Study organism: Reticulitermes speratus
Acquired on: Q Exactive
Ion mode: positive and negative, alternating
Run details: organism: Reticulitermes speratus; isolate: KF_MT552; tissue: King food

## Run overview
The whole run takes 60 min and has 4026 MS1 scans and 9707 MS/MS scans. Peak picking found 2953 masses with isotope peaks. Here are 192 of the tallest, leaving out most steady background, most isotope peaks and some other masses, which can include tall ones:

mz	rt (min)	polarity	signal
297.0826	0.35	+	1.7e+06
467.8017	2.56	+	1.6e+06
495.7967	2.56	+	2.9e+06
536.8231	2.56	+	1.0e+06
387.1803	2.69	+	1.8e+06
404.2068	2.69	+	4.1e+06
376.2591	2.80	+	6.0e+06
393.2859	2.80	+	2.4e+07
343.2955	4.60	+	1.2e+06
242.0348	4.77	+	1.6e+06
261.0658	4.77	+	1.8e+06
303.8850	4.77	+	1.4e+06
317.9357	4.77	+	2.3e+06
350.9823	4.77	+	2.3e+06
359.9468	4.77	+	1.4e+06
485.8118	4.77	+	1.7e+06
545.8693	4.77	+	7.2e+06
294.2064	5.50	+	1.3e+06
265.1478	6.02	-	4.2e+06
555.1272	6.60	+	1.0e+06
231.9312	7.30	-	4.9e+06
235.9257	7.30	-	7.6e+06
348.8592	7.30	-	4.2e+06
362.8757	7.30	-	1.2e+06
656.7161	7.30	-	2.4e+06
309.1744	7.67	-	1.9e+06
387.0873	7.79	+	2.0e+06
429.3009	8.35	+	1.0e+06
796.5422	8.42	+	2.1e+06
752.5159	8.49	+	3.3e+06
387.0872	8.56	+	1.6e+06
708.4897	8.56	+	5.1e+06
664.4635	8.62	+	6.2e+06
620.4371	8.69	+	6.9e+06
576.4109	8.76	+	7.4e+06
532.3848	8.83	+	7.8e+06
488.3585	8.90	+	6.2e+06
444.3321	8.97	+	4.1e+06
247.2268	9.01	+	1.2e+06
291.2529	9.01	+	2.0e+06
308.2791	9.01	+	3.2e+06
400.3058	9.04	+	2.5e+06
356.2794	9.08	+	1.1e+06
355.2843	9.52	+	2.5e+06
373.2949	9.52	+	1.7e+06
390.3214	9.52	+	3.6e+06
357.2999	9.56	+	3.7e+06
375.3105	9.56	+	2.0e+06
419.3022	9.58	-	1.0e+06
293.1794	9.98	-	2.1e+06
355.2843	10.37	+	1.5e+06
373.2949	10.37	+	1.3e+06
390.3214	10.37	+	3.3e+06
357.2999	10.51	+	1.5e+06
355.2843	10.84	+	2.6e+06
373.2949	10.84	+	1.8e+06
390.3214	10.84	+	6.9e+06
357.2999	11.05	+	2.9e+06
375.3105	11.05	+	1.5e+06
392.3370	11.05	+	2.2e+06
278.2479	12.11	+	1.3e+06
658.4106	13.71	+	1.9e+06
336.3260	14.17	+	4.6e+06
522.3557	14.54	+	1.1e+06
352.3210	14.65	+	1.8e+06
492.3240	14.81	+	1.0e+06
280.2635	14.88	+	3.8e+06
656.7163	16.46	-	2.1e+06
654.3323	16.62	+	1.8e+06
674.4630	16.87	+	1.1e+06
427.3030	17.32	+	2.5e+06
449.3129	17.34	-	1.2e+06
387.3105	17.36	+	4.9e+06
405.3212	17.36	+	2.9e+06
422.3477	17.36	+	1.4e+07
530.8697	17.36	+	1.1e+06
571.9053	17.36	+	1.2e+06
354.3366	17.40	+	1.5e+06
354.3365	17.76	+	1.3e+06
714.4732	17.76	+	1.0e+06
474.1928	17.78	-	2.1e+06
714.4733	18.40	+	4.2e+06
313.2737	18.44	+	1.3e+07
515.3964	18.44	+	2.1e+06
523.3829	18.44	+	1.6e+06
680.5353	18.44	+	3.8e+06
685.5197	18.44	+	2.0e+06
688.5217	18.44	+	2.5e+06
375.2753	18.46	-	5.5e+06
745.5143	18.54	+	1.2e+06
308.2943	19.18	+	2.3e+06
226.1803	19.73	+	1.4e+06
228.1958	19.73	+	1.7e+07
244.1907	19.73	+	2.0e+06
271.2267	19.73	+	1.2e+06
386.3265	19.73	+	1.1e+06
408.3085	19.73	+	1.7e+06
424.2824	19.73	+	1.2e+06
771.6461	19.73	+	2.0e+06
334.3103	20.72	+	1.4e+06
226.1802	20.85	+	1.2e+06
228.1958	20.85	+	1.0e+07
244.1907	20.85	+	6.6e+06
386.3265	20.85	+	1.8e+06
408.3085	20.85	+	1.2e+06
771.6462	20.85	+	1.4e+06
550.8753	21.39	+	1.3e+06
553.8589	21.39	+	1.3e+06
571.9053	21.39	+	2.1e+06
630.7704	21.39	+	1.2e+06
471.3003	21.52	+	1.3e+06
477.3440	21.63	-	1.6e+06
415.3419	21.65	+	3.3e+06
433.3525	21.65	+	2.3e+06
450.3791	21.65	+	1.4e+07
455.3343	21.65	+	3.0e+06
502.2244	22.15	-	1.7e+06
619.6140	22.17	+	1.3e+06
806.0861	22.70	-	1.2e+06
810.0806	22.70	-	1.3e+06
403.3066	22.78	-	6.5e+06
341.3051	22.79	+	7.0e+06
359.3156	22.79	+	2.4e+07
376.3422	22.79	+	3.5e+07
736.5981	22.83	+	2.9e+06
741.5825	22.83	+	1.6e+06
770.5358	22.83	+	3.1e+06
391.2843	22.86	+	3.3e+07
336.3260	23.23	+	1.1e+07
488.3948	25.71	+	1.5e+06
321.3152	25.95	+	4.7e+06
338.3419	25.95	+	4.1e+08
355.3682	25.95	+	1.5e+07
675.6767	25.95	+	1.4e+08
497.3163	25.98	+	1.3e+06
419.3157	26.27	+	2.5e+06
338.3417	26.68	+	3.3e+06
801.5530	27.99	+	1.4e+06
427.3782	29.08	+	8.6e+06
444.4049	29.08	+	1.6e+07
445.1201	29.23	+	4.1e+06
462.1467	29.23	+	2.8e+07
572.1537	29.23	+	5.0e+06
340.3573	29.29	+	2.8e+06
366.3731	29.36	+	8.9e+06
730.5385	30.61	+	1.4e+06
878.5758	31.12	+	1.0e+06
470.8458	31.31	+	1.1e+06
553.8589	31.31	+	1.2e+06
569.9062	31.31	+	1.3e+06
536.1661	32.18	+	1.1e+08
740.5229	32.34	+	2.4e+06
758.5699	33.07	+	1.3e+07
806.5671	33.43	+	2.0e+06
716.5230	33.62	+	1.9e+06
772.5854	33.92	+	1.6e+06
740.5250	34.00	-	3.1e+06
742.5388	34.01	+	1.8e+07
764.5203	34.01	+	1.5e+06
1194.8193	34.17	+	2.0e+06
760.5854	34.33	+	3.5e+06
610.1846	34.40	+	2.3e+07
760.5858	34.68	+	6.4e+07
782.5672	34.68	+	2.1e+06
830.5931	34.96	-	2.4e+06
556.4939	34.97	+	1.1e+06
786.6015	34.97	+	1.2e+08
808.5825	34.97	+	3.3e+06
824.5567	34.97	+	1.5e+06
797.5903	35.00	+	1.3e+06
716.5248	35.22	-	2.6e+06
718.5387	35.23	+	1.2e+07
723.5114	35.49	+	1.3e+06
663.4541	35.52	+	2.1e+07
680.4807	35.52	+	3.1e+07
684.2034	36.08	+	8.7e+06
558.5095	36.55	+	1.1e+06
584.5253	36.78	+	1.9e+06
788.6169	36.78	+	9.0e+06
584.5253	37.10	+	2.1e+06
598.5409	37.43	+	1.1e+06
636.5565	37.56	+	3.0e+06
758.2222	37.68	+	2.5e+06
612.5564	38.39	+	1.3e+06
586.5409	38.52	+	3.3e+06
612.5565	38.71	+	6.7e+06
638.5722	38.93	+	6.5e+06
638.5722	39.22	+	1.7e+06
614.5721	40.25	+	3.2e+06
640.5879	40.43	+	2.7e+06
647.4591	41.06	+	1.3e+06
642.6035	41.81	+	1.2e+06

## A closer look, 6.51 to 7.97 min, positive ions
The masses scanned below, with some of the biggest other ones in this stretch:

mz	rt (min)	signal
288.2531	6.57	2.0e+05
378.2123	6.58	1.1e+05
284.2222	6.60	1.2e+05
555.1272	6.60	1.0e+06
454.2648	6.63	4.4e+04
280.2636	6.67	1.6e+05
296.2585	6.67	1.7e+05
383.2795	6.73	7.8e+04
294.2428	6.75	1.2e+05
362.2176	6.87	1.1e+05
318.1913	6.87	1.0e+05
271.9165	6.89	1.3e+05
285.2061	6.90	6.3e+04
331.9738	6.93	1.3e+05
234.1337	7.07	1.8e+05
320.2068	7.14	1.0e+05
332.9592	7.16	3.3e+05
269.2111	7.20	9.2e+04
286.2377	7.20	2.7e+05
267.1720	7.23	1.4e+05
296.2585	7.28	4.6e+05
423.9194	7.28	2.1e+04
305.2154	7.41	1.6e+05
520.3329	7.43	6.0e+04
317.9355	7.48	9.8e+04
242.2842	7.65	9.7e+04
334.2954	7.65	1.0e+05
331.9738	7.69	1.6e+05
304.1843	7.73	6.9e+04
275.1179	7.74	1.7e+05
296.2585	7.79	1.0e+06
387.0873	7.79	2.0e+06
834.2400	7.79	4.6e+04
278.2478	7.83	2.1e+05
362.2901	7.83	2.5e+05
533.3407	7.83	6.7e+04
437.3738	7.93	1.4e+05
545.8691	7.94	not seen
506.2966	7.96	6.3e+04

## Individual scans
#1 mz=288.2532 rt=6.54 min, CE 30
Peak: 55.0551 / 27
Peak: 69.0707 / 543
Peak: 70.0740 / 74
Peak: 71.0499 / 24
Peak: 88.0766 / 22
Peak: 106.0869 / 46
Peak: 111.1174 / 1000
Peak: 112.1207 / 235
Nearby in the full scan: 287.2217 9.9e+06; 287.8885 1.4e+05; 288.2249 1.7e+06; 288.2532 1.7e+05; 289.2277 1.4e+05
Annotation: Assigned ions: 111.1174 C8H15+, 69.0707 C5H9+. Ion formula C16H34NO3+; adduct and structure open.

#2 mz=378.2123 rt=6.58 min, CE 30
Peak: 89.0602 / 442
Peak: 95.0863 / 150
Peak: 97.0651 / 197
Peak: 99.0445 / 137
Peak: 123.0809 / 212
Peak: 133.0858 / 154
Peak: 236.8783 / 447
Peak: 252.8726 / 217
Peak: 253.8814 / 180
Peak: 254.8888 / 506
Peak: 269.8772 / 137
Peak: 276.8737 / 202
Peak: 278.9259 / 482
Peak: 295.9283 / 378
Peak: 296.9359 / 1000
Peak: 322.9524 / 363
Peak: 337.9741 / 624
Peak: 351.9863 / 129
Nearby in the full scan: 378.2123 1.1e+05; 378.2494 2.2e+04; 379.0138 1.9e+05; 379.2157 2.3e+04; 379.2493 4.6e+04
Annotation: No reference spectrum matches. Formula: undetermined.

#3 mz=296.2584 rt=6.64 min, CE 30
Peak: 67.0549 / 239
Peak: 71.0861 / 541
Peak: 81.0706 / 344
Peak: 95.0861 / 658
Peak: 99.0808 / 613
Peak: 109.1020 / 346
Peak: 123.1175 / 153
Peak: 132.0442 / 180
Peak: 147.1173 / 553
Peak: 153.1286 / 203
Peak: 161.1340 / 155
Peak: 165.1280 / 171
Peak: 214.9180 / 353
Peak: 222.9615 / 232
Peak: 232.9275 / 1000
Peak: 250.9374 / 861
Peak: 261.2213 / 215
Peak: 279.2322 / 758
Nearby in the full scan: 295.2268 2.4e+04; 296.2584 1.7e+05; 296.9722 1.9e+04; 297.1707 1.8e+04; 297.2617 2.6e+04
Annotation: Fragment formulas: 279.2322 C18H31O2+, 147.1173 C11H15+, 109.1020 C8H13+, 99.0808 C6H11O+, 95.0861 C7H11+, 71.0861 C5H11+. Ion formula C18H34NO2+; adduct and structure open.

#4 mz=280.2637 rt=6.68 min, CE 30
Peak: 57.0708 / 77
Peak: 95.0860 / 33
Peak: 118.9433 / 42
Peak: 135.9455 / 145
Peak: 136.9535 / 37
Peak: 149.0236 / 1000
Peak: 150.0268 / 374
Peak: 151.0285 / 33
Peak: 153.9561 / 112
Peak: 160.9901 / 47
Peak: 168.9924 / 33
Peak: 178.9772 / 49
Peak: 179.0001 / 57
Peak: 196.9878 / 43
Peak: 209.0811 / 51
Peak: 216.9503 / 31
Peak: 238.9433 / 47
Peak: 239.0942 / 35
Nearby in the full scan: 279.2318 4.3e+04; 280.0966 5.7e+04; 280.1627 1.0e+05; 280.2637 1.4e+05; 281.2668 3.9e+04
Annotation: Ion formula probably C18H34NO+. This spectrum alone may not be enough to confirm it. Some main peaks are unassigned, so the spectrum may be mixed. The spectrum may be mixed.

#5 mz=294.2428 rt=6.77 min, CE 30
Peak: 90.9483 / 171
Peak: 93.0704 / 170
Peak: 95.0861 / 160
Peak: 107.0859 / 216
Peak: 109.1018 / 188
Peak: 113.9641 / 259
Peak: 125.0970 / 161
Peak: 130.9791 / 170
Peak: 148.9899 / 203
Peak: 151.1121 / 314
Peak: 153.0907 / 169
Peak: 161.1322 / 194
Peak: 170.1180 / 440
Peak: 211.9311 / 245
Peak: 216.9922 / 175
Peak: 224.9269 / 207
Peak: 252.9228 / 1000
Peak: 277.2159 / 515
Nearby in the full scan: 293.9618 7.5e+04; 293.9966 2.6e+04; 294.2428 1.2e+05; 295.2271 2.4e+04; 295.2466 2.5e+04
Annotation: Assigned ions: 170.1180 C9H16NO2+, 161.1322 C12H17+, 151.1121 C10H15O+, 109.1018 C8H13+, 107.0859 C8H11+, 93.0704 C7H9+. Ion formula C18H32NO2+; adduct and structure open.

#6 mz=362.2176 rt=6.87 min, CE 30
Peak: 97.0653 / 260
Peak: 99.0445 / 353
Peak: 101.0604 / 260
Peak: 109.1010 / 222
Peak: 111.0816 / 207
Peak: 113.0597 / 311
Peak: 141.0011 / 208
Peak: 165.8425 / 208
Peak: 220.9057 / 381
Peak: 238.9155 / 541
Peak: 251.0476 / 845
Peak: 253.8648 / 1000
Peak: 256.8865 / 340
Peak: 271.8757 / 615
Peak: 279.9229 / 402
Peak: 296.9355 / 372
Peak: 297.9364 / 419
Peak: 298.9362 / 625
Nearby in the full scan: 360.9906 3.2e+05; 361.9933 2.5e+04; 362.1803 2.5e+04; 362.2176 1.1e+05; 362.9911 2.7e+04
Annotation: Ion formula probably C17H32NO7+. This spectrum alone may not be enough to confirm it. Some main peaks are unassigned, so the spectrum may be mixed.

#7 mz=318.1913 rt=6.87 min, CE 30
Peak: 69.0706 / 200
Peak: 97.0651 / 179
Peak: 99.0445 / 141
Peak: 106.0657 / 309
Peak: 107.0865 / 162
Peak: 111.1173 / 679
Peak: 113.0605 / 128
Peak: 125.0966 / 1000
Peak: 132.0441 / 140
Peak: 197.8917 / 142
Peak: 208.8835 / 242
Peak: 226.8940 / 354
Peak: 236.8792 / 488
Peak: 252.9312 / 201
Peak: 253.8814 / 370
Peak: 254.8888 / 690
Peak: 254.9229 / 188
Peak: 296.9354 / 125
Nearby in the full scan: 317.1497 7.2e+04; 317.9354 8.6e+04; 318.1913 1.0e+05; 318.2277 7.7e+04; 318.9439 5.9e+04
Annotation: Ion formula probably C15H28NO6+. This spectrum alone may not be enough to confirm it. The spectrum may be mixed.

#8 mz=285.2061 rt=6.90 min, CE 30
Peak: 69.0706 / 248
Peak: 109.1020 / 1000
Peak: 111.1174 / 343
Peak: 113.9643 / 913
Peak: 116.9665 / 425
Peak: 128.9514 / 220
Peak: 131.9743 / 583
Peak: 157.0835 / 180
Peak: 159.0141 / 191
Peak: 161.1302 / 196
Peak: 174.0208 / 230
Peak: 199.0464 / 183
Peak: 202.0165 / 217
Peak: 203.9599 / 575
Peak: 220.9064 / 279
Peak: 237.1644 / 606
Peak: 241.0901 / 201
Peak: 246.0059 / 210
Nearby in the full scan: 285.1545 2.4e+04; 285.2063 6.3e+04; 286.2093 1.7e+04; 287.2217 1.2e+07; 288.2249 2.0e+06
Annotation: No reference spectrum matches. Formula: undetermined.

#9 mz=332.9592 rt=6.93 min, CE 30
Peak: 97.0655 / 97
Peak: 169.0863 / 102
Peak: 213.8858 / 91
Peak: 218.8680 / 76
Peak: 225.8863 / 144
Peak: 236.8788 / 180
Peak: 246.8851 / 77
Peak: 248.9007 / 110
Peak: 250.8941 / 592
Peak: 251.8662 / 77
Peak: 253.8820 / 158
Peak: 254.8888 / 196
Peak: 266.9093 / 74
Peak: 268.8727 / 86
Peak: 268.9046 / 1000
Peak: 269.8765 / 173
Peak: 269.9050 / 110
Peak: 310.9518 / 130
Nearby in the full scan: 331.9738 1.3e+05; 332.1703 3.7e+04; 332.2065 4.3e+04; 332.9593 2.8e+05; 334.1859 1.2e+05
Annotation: Reads as inorganic or metal-containing ion.

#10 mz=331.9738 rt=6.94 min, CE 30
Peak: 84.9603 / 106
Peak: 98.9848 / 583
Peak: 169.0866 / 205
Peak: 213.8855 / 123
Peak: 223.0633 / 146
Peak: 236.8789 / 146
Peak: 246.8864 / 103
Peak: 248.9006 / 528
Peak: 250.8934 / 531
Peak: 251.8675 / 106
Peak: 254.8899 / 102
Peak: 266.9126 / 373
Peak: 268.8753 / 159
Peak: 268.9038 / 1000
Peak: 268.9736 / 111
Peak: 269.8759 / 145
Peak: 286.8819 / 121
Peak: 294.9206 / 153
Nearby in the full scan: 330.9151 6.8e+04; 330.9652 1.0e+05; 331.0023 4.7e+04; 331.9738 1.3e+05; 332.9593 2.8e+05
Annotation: Reads as inorganic or metal-containing ion. The spectrum may be mixed.

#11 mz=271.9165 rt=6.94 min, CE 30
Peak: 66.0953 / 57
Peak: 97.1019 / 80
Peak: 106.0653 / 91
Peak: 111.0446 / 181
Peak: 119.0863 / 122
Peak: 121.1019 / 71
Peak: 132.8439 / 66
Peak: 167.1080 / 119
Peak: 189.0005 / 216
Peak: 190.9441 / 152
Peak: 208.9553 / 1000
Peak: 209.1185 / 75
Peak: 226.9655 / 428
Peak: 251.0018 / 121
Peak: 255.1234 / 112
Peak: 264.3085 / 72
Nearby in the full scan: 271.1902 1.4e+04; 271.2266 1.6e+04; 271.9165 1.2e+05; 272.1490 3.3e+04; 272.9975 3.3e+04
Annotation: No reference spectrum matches. Formula: undetermined.

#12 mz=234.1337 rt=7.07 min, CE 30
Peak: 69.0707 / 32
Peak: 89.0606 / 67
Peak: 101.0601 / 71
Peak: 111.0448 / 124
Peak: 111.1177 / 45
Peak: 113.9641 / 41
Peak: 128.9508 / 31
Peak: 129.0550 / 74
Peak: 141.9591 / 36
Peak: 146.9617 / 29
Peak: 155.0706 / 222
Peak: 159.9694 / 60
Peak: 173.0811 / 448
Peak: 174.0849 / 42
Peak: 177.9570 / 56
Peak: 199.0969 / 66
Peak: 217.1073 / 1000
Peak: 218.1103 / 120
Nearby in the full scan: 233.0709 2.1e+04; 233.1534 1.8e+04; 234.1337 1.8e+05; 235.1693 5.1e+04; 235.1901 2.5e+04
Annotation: Fragments: 217.1073 C10H17O5+, 173.0811 C8H13O4+, 155.0706 C8H11O3+, 129.0550 C6H9O3+, 111.0448 C6H7O2+, 101.0601 C5H9O2+. Likely Lactone G (AA-DEG), O=C1CCCCC(=O)OCCOCCO1 (C10H16O5, [M+NH4]+).
Possible structures for C10H16O5 [M+NH4]+ (probability): Lactone G (AA-DEG), O=C1CCCCC(=O)OCCOCCO1 0.83; none of these 0.17

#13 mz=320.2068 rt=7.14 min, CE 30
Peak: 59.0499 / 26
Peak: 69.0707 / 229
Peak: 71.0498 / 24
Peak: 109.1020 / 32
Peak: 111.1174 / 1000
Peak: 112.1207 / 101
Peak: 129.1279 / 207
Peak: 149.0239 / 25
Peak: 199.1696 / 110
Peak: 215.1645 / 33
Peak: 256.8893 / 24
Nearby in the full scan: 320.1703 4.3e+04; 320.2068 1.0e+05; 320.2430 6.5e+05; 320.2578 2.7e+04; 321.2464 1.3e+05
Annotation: Fragments: 111.1174 C8H15+, 69.0707 C5H9+. Likely formula C15H26O6 ([M+NH4]+, ion C15H30NO6+). The spectrum may be mixed.

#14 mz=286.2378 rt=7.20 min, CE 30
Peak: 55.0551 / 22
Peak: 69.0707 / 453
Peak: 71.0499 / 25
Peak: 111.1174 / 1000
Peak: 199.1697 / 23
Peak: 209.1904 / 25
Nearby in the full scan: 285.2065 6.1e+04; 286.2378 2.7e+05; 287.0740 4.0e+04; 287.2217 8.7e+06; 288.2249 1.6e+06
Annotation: Assigned ions: 111.1174 C8H15+, 69.0707 C5H9+. Ion formula C16H32NO3+; adduct and structure open.

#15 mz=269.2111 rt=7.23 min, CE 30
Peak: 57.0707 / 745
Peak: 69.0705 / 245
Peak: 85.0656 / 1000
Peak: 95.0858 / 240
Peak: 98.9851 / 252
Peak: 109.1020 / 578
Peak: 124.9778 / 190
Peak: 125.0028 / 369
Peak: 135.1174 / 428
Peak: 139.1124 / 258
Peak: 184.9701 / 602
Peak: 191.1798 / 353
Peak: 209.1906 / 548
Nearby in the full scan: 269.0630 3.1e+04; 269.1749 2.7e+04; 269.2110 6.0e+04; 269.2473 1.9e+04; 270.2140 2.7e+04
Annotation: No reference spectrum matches. Formula: undetermined. Mass differences fit C2H4O2 to 209.1906. The spectrum may be mixed.

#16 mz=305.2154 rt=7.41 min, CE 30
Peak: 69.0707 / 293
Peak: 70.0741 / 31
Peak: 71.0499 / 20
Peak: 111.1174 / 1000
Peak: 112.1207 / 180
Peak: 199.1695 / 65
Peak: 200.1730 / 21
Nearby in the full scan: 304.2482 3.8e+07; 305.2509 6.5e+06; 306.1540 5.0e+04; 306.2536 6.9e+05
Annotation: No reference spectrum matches. Ranked ion formulas (unconfirmed): C16H33O3S+ 0.17. The spectrum may be mixed.

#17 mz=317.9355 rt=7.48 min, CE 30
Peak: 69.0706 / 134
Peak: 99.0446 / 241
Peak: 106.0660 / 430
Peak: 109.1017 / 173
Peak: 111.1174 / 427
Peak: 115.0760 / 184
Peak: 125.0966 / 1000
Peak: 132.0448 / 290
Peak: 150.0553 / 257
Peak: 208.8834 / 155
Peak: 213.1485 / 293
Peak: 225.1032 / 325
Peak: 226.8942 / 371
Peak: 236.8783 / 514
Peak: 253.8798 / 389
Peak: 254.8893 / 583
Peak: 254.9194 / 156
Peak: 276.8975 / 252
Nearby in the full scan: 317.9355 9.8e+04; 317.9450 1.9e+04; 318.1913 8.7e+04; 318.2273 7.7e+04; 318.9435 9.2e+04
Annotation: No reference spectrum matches. Formula: undetermined. The spectrum may be mixed.

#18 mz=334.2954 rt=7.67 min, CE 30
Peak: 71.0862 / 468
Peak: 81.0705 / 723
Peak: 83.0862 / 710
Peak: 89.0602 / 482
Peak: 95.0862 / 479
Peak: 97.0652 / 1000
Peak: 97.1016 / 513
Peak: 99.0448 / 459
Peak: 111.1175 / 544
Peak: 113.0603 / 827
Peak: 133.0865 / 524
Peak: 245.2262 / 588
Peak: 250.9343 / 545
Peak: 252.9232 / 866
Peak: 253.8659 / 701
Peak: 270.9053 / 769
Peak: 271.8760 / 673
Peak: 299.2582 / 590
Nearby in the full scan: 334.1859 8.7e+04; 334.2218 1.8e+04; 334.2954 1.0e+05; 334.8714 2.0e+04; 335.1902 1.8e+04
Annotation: Assigned ions: 113.0603 C6H9O2+, 97.0652 C6H9O+. Likely formula C18H36O4 ([M+NH4]+, ion C18H40NO4+). Class: Fatty Acyls. The spectrum may be mixed.
Possible structures for C18H36O4 [M+NH4]+ (probability): 6,7-dihydroxyoctadecanoic acid, CCCCCCCCCCCC(O)C(O)CCCCC(=O)O 0.08; 11,12-dihydroxyoctadecanoic acid, CCCCCCC(O)C(O)CCCCCCCCCC(=O)O 0.04; 8,9-dihydroxyoctadecanoic acid, CCCCCCCCCC(O)C(O)CCCCCCC(=O)O 0.04; none of these 0.84

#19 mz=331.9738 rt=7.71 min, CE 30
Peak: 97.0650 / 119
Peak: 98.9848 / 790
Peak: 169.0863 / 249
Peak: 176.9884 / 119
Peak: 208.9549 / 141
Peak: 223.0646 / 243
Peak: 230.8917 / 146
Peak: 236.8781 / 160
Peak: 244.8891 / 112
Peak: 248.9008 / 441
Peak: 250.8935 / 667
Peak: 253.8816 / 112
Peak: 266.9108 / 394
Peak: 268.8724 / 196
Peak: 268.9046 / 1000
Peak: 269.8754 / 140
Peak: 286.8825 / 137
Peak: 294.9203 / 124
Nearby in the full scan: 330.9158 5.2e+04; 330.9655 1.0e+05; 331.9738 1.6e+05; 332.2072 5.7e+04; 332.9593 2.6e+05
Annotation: Reads as inorganic or metal-containing ion. The spectrum may be mixed.

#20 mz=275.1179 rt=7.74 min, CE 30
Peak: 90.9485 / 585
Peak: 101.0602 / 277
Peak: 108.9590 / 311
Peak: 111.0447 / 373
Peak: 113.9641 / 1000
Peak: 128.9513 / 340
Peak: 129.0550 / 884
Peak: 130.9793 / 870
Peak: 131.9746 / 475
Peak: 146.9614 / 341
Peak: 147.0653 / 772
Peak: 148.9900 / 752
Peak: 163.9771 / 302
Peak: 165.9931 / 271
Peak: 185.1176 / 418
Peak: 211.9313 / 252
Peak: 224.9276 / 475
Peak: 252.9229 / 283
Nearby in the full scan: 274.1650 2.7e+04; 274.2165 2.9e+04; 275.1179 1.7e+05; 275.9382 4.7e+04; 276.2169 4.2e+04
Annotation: Probably not a sample metabolite as such: iron adduct ion, FeC11H25NO3+.

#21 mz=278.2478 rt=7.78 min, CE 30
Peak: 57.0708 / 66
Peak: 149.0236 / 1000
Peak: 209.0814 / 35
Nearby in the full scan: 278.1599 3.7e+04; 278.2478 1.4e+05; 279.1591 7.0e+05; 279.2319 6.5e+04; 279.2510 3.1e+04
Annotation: Ion formula C18H32NO+; adduct and structure open. Another ion of the same compound would help confirm this. Some main peaks are unassigned, so the spectrum may be mixed.

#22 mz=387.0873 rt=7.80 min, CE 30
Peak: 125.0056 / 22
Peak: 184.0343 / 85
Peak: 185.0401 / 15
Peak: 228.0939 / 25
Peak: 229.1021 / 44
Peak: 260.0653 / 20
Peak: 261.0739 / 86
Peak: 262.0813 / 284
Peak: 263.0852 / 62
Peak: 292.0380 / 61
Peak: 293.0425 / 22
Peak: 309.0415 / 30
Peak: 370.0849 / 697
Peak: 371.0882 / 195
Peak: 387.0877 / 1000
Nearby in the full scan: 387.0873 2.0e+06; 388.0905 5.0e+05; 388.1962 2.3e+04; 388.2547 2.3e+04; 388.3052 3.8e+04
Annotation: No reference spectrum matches. Ranked ion formulas (unconfirmed): C24H19OS2+ 0.10.

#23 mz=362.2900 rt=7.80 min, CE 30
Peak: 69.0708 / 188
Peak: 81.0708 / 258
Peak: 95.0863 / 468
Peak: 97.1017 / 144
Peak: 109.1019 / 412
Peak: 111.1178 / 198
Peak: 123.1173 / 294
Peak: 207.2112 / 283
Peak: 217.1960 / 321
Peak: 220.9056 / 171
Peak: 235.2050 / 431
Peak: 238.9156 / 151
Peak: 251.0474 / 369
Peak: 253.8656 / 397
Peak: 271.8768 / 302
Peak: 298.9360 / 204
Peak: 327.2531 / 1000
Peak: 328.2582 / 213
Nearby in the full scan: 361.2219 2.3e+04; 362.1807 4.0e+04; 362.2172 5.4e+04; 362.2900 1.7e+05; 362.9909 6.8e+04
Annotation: Peaks explained: 327.2531 C19H35O4+, 217.1960 C16H25+, 109.1019 C8H13+, 95.0863 C7H11+. Likely formula C19H36O5 ([M+NH4]+, ion C19H40NO5+).

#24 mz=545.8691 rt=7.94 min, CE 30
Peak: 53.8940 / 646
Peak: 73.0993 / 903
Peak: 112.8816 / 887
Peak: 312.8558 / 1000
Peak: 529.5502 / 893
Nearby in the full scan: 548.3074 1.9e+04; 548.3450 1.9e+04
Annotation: Reads as inorganic or metal-containing ion.

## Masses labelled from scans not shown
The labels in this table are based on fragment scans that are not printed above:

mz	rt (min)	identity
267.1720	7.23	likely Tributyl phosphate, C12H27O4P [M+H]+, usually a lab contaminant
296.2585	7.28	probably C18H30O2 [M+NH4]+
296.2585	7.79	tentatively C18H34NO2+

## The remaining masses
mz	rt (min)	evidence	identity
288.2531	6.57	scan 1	C16H34NO3+
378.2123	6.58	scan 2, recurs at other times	unknown (perhaps background, or a peak's tail)
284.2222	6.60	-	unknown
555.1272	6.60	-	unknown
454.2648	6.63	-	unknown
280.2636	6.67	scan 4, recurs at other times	tentatively C18H34NO+ (the spectrum may be mixed) (perhaps background, or a peak's tail)
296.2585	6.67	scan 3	C18H34NO2+
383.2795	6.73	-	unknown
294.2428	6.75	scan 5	probably C18H32NO2+
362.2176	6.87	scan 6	tentatively C17H32NO7+ (the spectrum may be mixed)
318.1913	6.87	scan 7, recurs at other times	tentatively C15H28NO6+ (the spectrum may be mixed) (perhaps background, or a peak's tail)
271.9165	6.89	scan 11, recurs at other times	unknown (perhaps background, or a peak's tail)
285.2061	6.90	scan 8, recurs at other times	unknown (perhaps background, or a peak's tail)
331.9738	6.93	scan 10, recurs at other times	probably an inorganic or metal-containing ion (perhaps background, or a peak's tail)
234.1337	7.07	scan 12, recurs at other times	likely Lactone G (AA-DEG), C10H16O5 [M+NH4]+, usually a lab contaminant (perhaps background, or a peak's tail)
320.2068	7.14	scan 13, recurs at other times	probably C15H26O6 [M+NH4]+ (the spectrum may be mixed) (perhaps background, or a peak's tail)
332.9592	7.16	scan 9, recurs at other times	probably an inorganic or metal-containing ion (perhaps background, or a peak's tail)
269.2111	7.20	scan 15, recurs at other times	unknown (perhaps background, or a peak's tail)
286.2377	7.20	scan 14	C16H32NO3+
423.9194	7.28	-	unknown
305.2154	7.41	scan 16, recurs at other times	unknown (perhaps background, or a peak's tail)
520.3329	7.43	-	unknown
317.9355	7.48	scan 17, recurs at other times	unknown (perhaps background, or a peak's tail)
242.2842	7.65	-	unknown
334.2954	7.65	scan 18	probably C18H36O4 [M+NH4]+ (the spectrum may be mixed)
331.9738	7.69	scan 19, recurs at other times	probably an inorganic or metal-containing ion (perhaps background, or a peak's tail)
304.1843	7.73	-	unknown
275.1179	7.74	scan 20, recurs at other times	probably an iron adduct ion (perhaps background, or a peak's tail)
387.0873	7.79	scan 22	unknown
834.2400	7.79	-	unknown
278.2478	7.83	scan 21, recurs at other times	probably C18H32NO+ (the spectrum may be mixed) (perhaps background, or a peak's tail)
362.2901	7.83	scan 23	probably C19H36O5 [M+NH4]+
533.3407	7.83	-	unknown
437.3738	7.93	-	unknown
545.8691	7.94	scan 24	probably an inorganic or metal-containing ion (not in the survey scan, so doubtful)
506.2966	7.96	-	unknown